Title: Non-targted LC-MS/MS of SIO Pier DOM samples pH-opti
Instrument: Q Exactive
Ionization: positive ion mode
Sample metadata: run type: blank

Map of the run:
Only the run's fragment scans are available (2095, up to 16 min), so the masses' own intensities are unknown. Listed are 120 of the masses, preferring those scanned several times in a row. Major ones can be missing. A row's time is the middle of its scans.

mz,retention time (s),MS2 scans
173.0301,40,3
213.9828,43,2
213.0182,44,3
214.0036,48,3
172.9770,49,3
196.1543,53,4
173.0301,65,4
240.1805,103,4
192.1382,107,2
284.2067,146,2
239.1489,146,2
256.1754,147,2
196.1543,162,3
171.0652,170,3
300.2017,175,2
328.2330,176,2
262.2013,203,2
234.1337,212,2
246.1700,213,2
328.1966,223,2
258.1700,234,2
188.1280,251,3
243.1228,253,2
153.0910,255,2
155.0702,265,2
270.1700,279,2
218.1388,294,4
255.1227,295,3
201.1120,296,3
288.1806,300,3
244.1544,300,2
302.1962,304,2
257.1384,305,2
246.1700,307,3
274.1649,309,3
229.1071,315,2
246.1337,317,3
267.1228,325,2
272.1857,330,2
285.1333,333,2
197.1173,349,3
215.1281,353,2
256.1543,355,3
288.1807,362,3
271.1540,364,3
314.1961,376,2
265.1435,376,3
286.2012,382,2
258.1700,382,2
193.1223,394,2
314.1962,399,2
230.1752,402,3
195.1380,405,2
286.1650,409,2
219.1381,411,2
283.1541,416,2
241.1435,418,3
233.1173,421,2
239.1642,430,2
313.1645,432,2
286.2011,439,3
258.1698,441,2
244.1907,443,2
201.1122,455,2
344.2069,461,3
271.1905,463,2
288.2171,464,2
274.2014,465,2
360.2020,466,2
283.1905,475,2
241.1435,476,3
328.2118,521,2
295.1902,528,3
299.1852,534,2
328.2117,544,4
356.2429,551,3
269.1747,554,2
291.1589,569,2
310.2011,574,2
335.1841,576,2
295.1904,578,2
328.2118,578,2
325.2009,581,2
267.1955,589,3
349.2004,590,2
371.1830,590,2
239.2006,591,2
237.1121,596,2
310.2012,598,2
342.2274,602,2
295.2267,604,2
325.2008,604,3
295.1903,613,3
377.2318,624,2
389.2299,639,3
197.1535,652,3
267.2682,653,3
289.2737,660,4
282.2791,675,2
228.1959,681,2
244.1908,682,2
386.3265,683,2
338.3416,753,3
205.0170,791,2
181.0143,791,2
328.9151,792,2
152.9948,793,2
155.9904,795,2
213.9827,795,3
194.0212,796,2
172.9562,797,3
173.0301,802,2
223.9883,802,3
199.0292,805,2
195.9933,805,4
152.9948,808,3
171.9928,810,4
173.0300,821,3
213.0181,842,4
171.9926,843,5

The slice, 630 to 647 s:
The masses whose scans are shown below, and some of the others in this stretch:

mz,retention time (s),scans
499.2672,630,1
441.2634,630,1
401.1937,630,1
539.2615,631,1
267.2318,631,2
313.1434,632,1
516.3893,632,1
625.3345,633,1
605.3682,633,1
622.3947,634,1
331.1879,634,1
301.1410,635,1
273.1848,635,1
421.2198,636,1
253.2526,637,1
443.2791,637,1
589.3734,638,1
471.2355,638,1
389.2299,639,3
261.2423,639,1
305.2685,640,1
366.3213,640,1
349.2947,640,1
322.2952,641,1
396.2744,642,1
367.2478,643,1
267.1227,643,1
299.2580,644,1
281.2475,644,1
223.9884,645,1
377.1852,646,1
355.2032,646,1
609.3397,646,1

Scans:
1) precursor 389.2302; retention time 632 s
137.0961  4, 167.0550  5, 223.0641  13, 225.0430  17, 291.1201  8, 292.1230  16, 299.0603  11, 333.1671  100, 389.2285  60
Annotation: Best ion formula, uncertain: C21H34NaO5+.
Peak formulas, by exact mass:
- 389.2285 C21H34NaO5+ (precursor)
- 333.1671 C17H26NaO5+ loss of C4H8
- 291.1201 C14H20NaO5+ loss of C7H14
- 137.0961 C9H13O+

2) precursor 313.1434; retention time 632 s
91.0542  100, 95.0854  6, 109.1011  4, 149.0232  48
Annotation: [M+H]+ of C19H20O4: Benzyl butyl phthalate, CCCCOC(=O)c1ccccc1C(=O)OCc1ccccc1, or an isomer much like it. Class: Benzene and substituted derivatives.
Peak formulas, by exact mass:
- 149.0232 C8H5O3+ loss of C11H16O
- 109.1011 C8H13+
- 95.0854 C7H11+
- 91.0542 C7H7+

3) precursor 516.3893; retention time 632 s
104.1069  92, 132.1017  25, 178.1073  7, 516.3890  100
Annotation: [M+H]+ of C28H53NO7; a weak lead is LDGCC 18:1, CCCCCCCCC=CCCCCCCCC(=O)OCC(O)COC(OCC[N+](C)(C)C)C(=O)[O-] or something close to it.
Peak formulas, by exact mass:
- 516.3890 C28H54NO7+ (precursor)
- 178.1073 C7H16NO4+
- 132.1017 C6H14NO2+
- 104.1069 C5H14NO+

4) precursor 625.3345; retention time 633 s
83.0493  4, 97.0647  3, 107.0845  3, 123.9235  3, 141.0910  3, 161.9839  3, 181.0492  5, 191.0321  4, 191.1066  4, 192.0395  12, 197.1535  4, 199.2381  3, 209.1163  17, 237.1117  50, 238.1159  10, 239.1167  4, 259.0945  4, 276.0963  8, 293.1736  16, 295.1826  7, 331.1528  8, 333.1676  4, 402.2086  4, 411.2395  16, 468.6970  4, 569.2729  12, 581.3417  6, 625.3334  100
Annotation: Best ion formula, uncertain: C34H50NaO9+.
Peak formulas, by exact mass:
- 625.3334 C34H50NaO9+ (precursor)
- 569.2729 C30H42NaO9+ loss of C4H8
- 333.1676 C17H26NaO5+
- 331.1528 C19H23O5+
- 293.1736 C17H25O4+
- 276.0963 C13H17NaO5+•
- 259.0945 C13H16NaO4+
- 237.1117 C13H17O4+
- 209.1163 C12H17O3+
- 197.1535 C12H21O2+
- 192.0395 C8H9NaO4+•
- 191.1066 C12H15O2+
- 191.0321 C8H8NaO4+
- 181.0492 C9H9O4+
- 141.0910 C8H13O2+
- 107.0845 C8H11+
- 97.0647 C6H9O+
- 83.0493 C5H7O+

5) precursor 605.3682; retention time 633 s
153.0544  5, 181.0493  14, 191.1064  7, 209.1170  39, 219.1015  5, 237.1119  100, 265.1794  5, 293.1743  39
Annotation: Best formula C34H52O9 as [M+H]+; not identified further.
Peak formulas, by exact mass:
- 293.1743 C17H25O4+
- 265.1794 C16H25O3+
- 237.1119 C13H17O4+
- 219.1015 C13H15O3+
- 209.1170 C12H17O3+
- 191.1064 C12H15O2+
- 181.0493 C9H9O4+
- 153.0544 C8H9O3+

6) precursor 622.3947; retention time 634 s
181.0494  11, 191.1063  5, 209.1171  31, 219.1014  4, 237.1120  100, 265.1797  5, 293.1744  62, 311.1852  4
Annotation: Comes out with scan 5, and the two masses fit one molecule, C34H52O9, as [M+H]+ there and [M+NH4]+ here. The ion is then C34H56NO9+.
Peak formulas, by exact mass:
- 311.1852 C17H27O5+
- 293.1744 C17H25O4+
- 265.1797 C16H25O3+
- 237.1120 C13H17O4+
- 219.1014 C13H15O3+
- 209.1171 C12H17O3+
- 191.1063 C12H15O2+
- 181.0494 C9H9O4+

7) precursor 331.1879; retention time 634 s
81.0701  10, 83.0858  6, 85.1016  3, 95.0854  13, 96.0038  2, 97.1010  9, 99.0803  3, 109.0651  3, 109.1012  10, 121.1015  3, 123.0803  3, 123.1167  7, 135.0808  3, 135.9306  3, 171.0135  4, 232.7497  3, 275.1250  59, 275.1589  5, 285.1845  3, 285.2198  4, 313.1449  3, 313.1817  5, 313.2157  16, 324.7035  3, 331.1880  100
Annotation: Best ion formula, uncertain: C18H28NaO4+.
Peak formulas, by exact mass:
- 331.1880 C18H28NaO4+ (precursor)
- 275.1250 C14H20NaO4+ loss of C4H8
- 135.0808 C9H11O+ loss of C9H17NaO3
- 123.1167 C9H15+
- 121.1015 C9H13+
- 109.1012 C8H13+
- 109.0651 C7H9O+
- 99.0803 C6H11O+
- 97.1010 C7H13+
- 95.0854 C7H11+
- 85.1016 C6H13+
- 83.0858 C6H11+
- 81.0701 C6H9+

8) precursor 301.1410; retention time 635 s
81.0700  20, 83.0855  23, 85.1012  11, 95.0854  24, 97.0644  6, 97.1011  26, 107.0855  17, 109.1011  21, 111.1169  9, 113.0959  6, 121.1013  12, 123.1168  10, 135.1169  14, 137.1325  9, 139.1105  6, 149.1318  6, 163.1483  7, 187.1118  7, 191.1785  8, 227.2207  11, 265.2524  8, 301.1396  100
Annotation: C16H22NaO4+; most likely C16H22O4 as [M+Na]+. No structure assigned. A better scan would help confirm this.
Peak formulas, by exact mass:
- 301.1396 C16H22NaO4+ (precursor)
- 187.1118 C13H15O+ loss of C3H7NaO3
- 163.1483 C12H19+ loss of C4H3NaO4
- 149.1318 C11H17+ loss of C5H5NaO4
- 137.1325 C10H17+ loss of C6H5NaO4
- 135.1169 C10H15+ loss of C6H7NaO4
- 123.1168 C9H15+ loss of C7H7NaO4
- 121.1013 C9H13+ loss of C7H9NaO4
- 113.0959 C7H13O+ loss of C9H9NaO3
- 111.1169 C8H15+ loss of C8H7NaO4
- 109.1011 C8H13+ loss of C8H9NaO4
- 107.0855 C8H11+ loss of C8H11NaO4
- 97.1011 C7H13+
- 97.0644 C6H9O+
- 95.0854 C7H11+
- 85.1012 C6H13+
- 83.0855 C6H11+
- 81.0700 C6H9+

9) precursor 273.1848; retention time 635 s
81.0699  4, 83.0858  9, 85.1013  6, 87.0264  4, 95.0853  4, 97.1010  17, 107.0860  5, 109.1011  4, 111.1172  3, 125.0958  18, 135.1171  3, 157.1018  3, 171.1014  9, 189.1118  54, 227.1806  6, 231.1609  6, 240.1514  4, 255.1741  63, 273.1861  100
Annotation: [M+H]+ of C18H24O2; a weak lead is Galaxolidone, CC1COC(=O)c2cc3c(cc21)C(C)(C)C(C)C3(C)C or something close to it.
Possible structures for C18H24O2 [M+H]+ (probability):
- 0.38 Galaxolidone, CC1COC(=O)c2cc3c(cc21)C(C)(C)C(C)C3(C)C
- 0.04 CC(=O)c1cc2c(cc1C(C)=O)C(C)(C)CCC2(C)C
- 0.58 none of these
Peak formulas, by exact mass:
- 273.1861 C18H25O2+ (precursor)
- 255.1741 C18H23O+ loss of H2O
- 157.1018 C12H13+ loss of C6H12O2
- 135.1171 C10H15+ loss of C8H10O2
- 125.0958 C8H13O+ loss of C10H12O
- 111.1172 C8H15+ loss of C10H10O2
- 109.1011 C8H13+ loss of C10H12O2
- 107.0860 C8H11+ loss of C10H14O2
- 97.1010 C7H13+ loss of C11H12O2
- 95.0853 C7H11+ loss of C11H14O2
- 85.1013 C6H13+ loss of C12H12O2
- 83.0858 C6H11+ loss of C12H14O2
- 81.0699 C6H9+ loss of C12H16O2

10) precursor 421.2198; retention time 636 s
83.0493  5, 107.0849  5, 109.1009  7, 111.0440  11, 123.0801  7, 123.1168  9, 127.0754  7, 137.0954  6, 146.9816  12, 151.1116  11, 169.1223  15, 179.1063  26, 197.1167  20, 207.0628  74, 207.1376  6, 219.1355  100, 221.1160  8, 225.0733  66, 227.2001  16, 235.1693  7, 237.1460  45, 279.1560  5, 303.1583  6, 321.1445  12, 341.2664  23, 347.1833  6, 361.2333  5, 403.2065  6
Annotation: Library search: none. Ranked ion formulas (unconfirmed): C21H34NaO7+ 0.34. Fragments with one fitting formula: 169.1223 C10H17O2+, 151.1116 C10H15O+, 127.0754 C7H11O2+, 123.1168 C9H15+, 111.0440 C6H7O2+, 109.1009 C8H13+, 83.0493 C5H7O+.

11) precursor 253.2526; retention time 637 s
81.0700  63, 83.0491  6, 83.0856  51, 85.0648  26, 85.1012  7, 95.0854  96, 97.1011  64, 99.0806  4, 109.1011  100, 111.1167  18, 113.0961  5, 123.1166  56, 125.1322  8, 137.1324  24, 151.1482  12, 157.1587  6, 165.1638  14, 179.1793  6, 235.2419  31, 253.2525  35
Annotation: The ion is C17H33O+.
Possible structures for C17H34O2 [M+H-H2O]+ (probability):
- 0.18 5-hydroxyheptadecan-2-one, CCCCCCCCCCCCC(O)CCC(C)=O
- 0.05 2-hydroxyheptadecan-4-one, CCCCCCCCCCCCCC(=O)CC(C)O
- 0.77 none of these
Peak formulas, by exact mass:
- 253.2525 C17H33O+ (precursor)
- 235.2419 C17H31+ loss of H2O
- 179.1793 C13H23+ loss of C4H10O
- 165.1638 C12H21+ loss of C5H12O
- 157.1587 C10H21O+ loss of C7H12
- 151.1482 C11H19+ loss of C6H14O
- 137.1324 C10H17+ loss of C7H16O
- 125.1322 C9H17+ loss of C8H16O
- 123.1166 C9H15+ loss of C8H18O
- 113.0961 C7H13O+ loss of C10H20
- 111.1167 C8H15+ loss of C9H18O
- 109.1011 C8H13+ loss of C9H20O
- 99.0806 C6H11O+ loss of C11H22
- 97.1011 C7H13+ loss of C10H20O
- 95.0854 C7H11+ loss of C10H22O
- 85.1012 C6H13+ loss of C11H20O
- 85.0648 C5H9O+ loss of C12H24
- 83.0856 C6H11+ loss of C11H22O
- 83.0491 C5H7O+ loss of C12H26
- 81.0700 C6H9+ loss of C11H24O

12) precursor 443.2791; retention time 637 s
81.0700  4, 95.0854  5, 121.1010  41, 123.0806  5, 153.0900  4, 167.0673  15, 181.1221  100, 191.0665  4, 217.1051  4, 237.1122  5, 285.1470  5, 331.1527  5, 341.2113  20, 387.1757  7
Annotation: Best ion formula, uncertain: C27H39O5+.
Peak formulas, by exact mass:
- 341.2113 C22H29O3+ loss of C5H10O2
- 237.1122 C13H17O4+
- 181.1221 C11H17O2+
- 153.0900 C9H13O2+
- 121.1010 C9H13+
- 95.0854 C7H11+
- 81.0700 C6H9+

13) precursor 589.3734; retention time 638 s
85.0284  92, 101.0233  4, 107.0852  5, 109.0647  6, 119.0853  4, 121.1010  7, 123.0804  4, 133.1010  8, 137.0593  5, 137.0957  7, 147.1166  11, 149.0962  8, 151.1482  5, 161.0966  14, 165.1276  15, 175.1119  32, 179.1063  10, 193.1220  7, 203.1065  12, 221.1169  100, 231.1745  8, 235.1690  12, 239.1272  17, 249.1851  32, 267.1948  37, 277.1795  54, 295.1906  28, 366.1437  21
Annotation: Best ion formula, uncertain: C34H53O8+.
Peak formulas, by exact mass:
- 295.1906 C17H27O4+
- 277.1795 C17H25O3+
- 267.1948 C16H27O3+
- 249.1851 C16H25O2+
- 239.1272 C13H19O4+
- 235.1690 C15H23O2+
- 231.1745 C16H23O+
- 221.1169 C13H17O3+
- 203.1065 C13H15O2+
- 193.1220 C12H17O2+
- 179.1063 C11H15O2+
- 175.1119 C12H15O+
- 165.1276 C11H17O+
- 161.0966 C11H13O+
- 151.1482 C11H19+
- 149.0962 C10H13O+
- 147.1166 C11H15+
- 137.0957 C9H13O+
- 137.0593 C8H9O2+
- 133.1010 C10H13+
- 121.1010 C9H13+
- 119.0853 C9H11+
- 109.0647 C7H9O+
- 107.0852 C8H11+
- 101.0233 C4H5O3+
- 85.0284 C4H5O2+

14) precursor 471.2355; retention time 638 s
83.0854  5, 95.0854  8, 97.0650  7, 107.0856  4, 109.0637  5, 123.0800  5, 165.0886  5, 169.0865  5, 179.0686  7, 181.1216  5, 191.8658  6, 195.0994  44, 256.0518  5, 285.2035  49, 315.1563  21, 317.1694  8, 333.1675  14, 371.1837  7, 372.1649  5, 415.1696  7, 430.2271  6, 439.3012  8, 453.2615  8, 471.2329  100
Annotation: C25H36NaO7+; most likely C25H36O7 as [M+Na]+. No structure assigned. This ion alone may not settle the call.
Peak formulas, by exact mass:
- 471.2329 C25H36NaO7+ (precursor)
- 371.1837 C20H28NaO5+ loss of C5H8O2
- 333.1675 C17H26NaO5+ loss of C8H10O2
- 315.1563 C17H24NaO4+ loss of C8H12O3
- 285.2035 C14H30NaO4+ loss of C11H6O3
- 195.0994 C9H16NaO3+
- 181.1216 C11H17O2+
- 179.0686 C8H12NaO3+
- 169.0865 C9H13O3+
- 165.0886 C8H14NaO2+
- 109.0637 C7H9O+
- 107.0856 C8H11+
- 97.0650 C6H9O+
- 95.0854 C7H11+
- 83.0854 C6H11+

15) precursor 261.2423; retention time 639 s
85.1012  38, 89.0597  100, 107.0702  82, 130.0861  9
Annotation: Likely 2-(2-undecoxyethoxy)ethanol, CCCCCCCCCCCOCCOCCO or a close isomer (C15H32O3, [M+H]+). Class: Organooxygen compounds.
Peak formulas, by exact mass:
- 107.0702 C4H11O3+ loss of C11H22
- 85.1012 C6H13+ loss of C9H20O3

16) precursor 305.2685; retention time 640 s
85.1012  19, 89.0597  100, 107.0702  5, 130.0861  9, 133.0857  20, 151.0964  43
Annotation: The ion is C17H37O4+. Class: Organooxygen compounds.
Peak formulas, by exact mass:
- 151.0964 C6H15O4+ loss of C11H22
- 107.0702 C4H11O3+ loss of C13H26O
- 85.1012 C6H13+

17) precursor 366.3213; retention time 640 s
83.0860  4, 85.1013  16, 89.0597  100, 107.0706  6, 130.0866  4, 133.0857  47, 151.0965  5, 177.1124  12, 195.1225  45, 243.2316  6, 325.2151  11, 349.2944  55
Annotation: C19H44NO5+; most likely C19H40O5 as [M+NH4]+. No structure assigned. Class: Organooxygen compounds.
Possible structures for C19H40O5 [M+NH4]+ (probability):
- 0.49 2-[2-[2-(2-undecoxyethoxy)ethoxy]ethoxy]ethanol, CCCCCCCCCCCOCCOCCOCCOCCO
- 0.51 none of these
Peak formulas, by exact mass:
- 349.2944 C19H41O5+ loss of NH3
- 195.1225 C8H19O5+ loss of C11H25N
- 151.0965 C6H15O4+
- 107.0706 C4H11O3+
- 85.1013 C6H13+
- 83.0860 C6H11+

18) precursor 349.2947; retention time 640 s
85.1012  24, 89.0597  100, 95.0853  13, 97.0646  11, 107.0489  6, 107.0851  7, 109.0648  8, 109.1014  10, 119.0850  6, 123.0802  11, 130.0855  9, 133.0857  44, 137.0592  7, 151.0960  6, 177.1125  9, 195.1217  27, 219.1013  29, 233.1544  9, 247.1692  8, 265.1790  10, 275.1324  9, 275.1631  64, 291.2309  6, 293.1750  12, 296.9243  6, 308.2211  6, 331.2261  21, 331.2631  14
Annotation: Comes out with scan 17, and together they fit one molecule, C19H40O5, as [M+NH4]+ there and [M+H]+ here. So this ion is probably C19H41O5+.
Peak formulas, by exact mass:
- 195.1217 C8H19O5+ loss of C11H22
- 151.0960 C6H15O4+ loss of C13H26O
- 119.0850 C9H11+
- 109.1014 C8H13+
- 109.0648 C7H9O+
- 107.0851 C8H11+
- 107.0489 C7H7O+
- 97.0646 C6H9O+
- 95.0853 C7H11+
- 85.1012 C6H13+

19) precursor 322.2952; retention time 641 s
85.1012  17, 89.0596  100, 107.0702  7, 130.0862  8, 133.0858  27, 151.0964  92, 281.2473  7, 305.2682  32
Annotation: [M+NH4]+ of C17H36O4; a weak lead is 2-[2-(2-undecoxyethoxy)ethoxy]ethanol, CCCCCCCCCCCOCCOCCOCCO or something close to it. Class: Organooxygen compounds.
Peak formulas, by exact mass:
- 305.2682 C17H37O4+ loss of NH3
- 151.0964 C6H15O4+ loss of C11H25N
- 107.0702 C4H11O3+
- 85.1012 C6H13+

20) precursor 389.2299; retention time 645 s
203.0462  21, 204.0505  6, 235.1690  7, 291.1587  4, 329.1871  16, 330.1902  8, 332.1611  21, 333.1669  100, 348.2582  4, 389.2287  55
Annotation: C21H34NaO5+; most likely C21H34O5 as [M+Na]+. No structure assigned. A better scan would help confirm this.
Peak formulas, by exact mass:
- 389.2287 C21H34NaO5+ (precursor)
- 333.1669 C17H26NaO5+ loss of C4H8
- 291.1587 C17H23O4+
- 235.1690 C15H23O2+ loss of C6H11NaO3

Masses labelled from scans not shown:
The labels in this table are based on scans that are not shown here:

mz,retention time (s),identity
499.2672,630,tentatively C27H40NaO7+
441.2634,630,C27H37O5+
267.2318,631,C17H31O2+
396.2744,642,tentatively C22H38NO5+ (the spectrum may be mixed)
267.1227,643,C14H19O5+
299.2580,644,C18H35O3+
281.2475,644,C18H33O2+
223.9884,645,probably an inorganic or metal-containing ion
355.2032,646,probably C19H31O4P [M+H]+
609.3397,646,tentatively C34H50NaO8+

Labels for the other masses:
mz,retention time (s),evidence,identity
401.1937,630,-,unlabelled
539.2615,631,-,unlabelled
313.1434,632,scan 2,"Benzyl butyl phthalate or an isomer, C19H20O4 [M+H]+, usually a lab contaminant"
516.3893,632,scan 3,"tentatively LDGCC 18:1 or an isomer, C28H53NO7 [M+H]+"
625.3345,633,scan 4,tentatively C34H50NaO9+
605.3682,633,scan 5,probably C34H52O9 [M+H]+
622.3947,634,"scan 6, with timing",probably [M+NH4]+ of the molecule that gives 605.3682 (C34H52O9)
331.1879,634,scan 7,tentatively C18H28NaO4+
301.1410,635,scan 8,probably C16H22O4 [M+Na]+
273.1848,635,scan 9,"tentatively Galaxolidone or an isomer, C18H24O2 [M+H]+, usually a lab contaminant"
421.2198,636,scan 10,unlabelled
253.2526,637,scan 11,C17H33O+
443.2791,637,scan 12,tentatively C27H39O5+
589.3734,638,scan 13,tentatively C34H53O8+
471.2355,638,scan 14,probably C25H36O7 [M+Na]+
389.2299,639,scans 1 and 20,probably C21H34O5 [M+Na]+
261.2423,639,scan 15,"likely 2-(2-undecoxyethoxy)ethanol or an isomer, C15H32O3 [M+H]+, usually a lab contaminant"
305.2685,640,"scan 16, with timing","probably [M+H]+ of the molecule that gives 322.2952 (tentatively 2-[2-(2-undecoxyethoxy)ethoxy]ethanol or an isomer), usually a lab contaminant"
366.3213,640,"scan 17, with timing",probably [M+NH4]+ of the molecule that gives 349.2947 (C19H40O5)
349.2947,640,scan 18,probably C19H40O5 [M+H]+
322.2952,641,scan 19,"tentatively 2-[2-(2-undecoxyethoxy)ethoxy]ethanol or an isomer, C17H36O4 [M+NH4]+, usually a lab contaminant"
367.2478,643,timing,probably [M+H]+ of the molecule that gives 389.2299 (C21H34O5)
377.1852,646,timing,probably [M+Na]+ of the molecule that gives 355.2032 (C19H31O4P)

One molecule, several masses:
- At 633 s, 2 masses probably come from one molecule, C34H52O9: 605.3682 [M+H]+ and 622.3947 [M+NH4]+.
- At 639 s, 2 masses probably come from one molecule, C21H34O5: 389.2299 [M+Na]+ and 367.2478 [M+H]+.
- At 640 s, 2 masses probably come from one molecule, C19H40O5: 349.2947 [M+H]+ and 366.3213 [M+NH4]+.
- At 641 s, 2 masses probably come from one molecule, tentatively 2-[2-(2-undecoxyethoxy)ethoxy]ethanol or an isomer (C17H36O4), usually a lab contaminant: 322.2952 [M+NH4]+ and 305.2685 [M+H]+.
- At 646 s, 2 masses probably come from one molecule, C19H31O4P: 355.2032 [M+H]+ and 377.1852 [M+Na]+.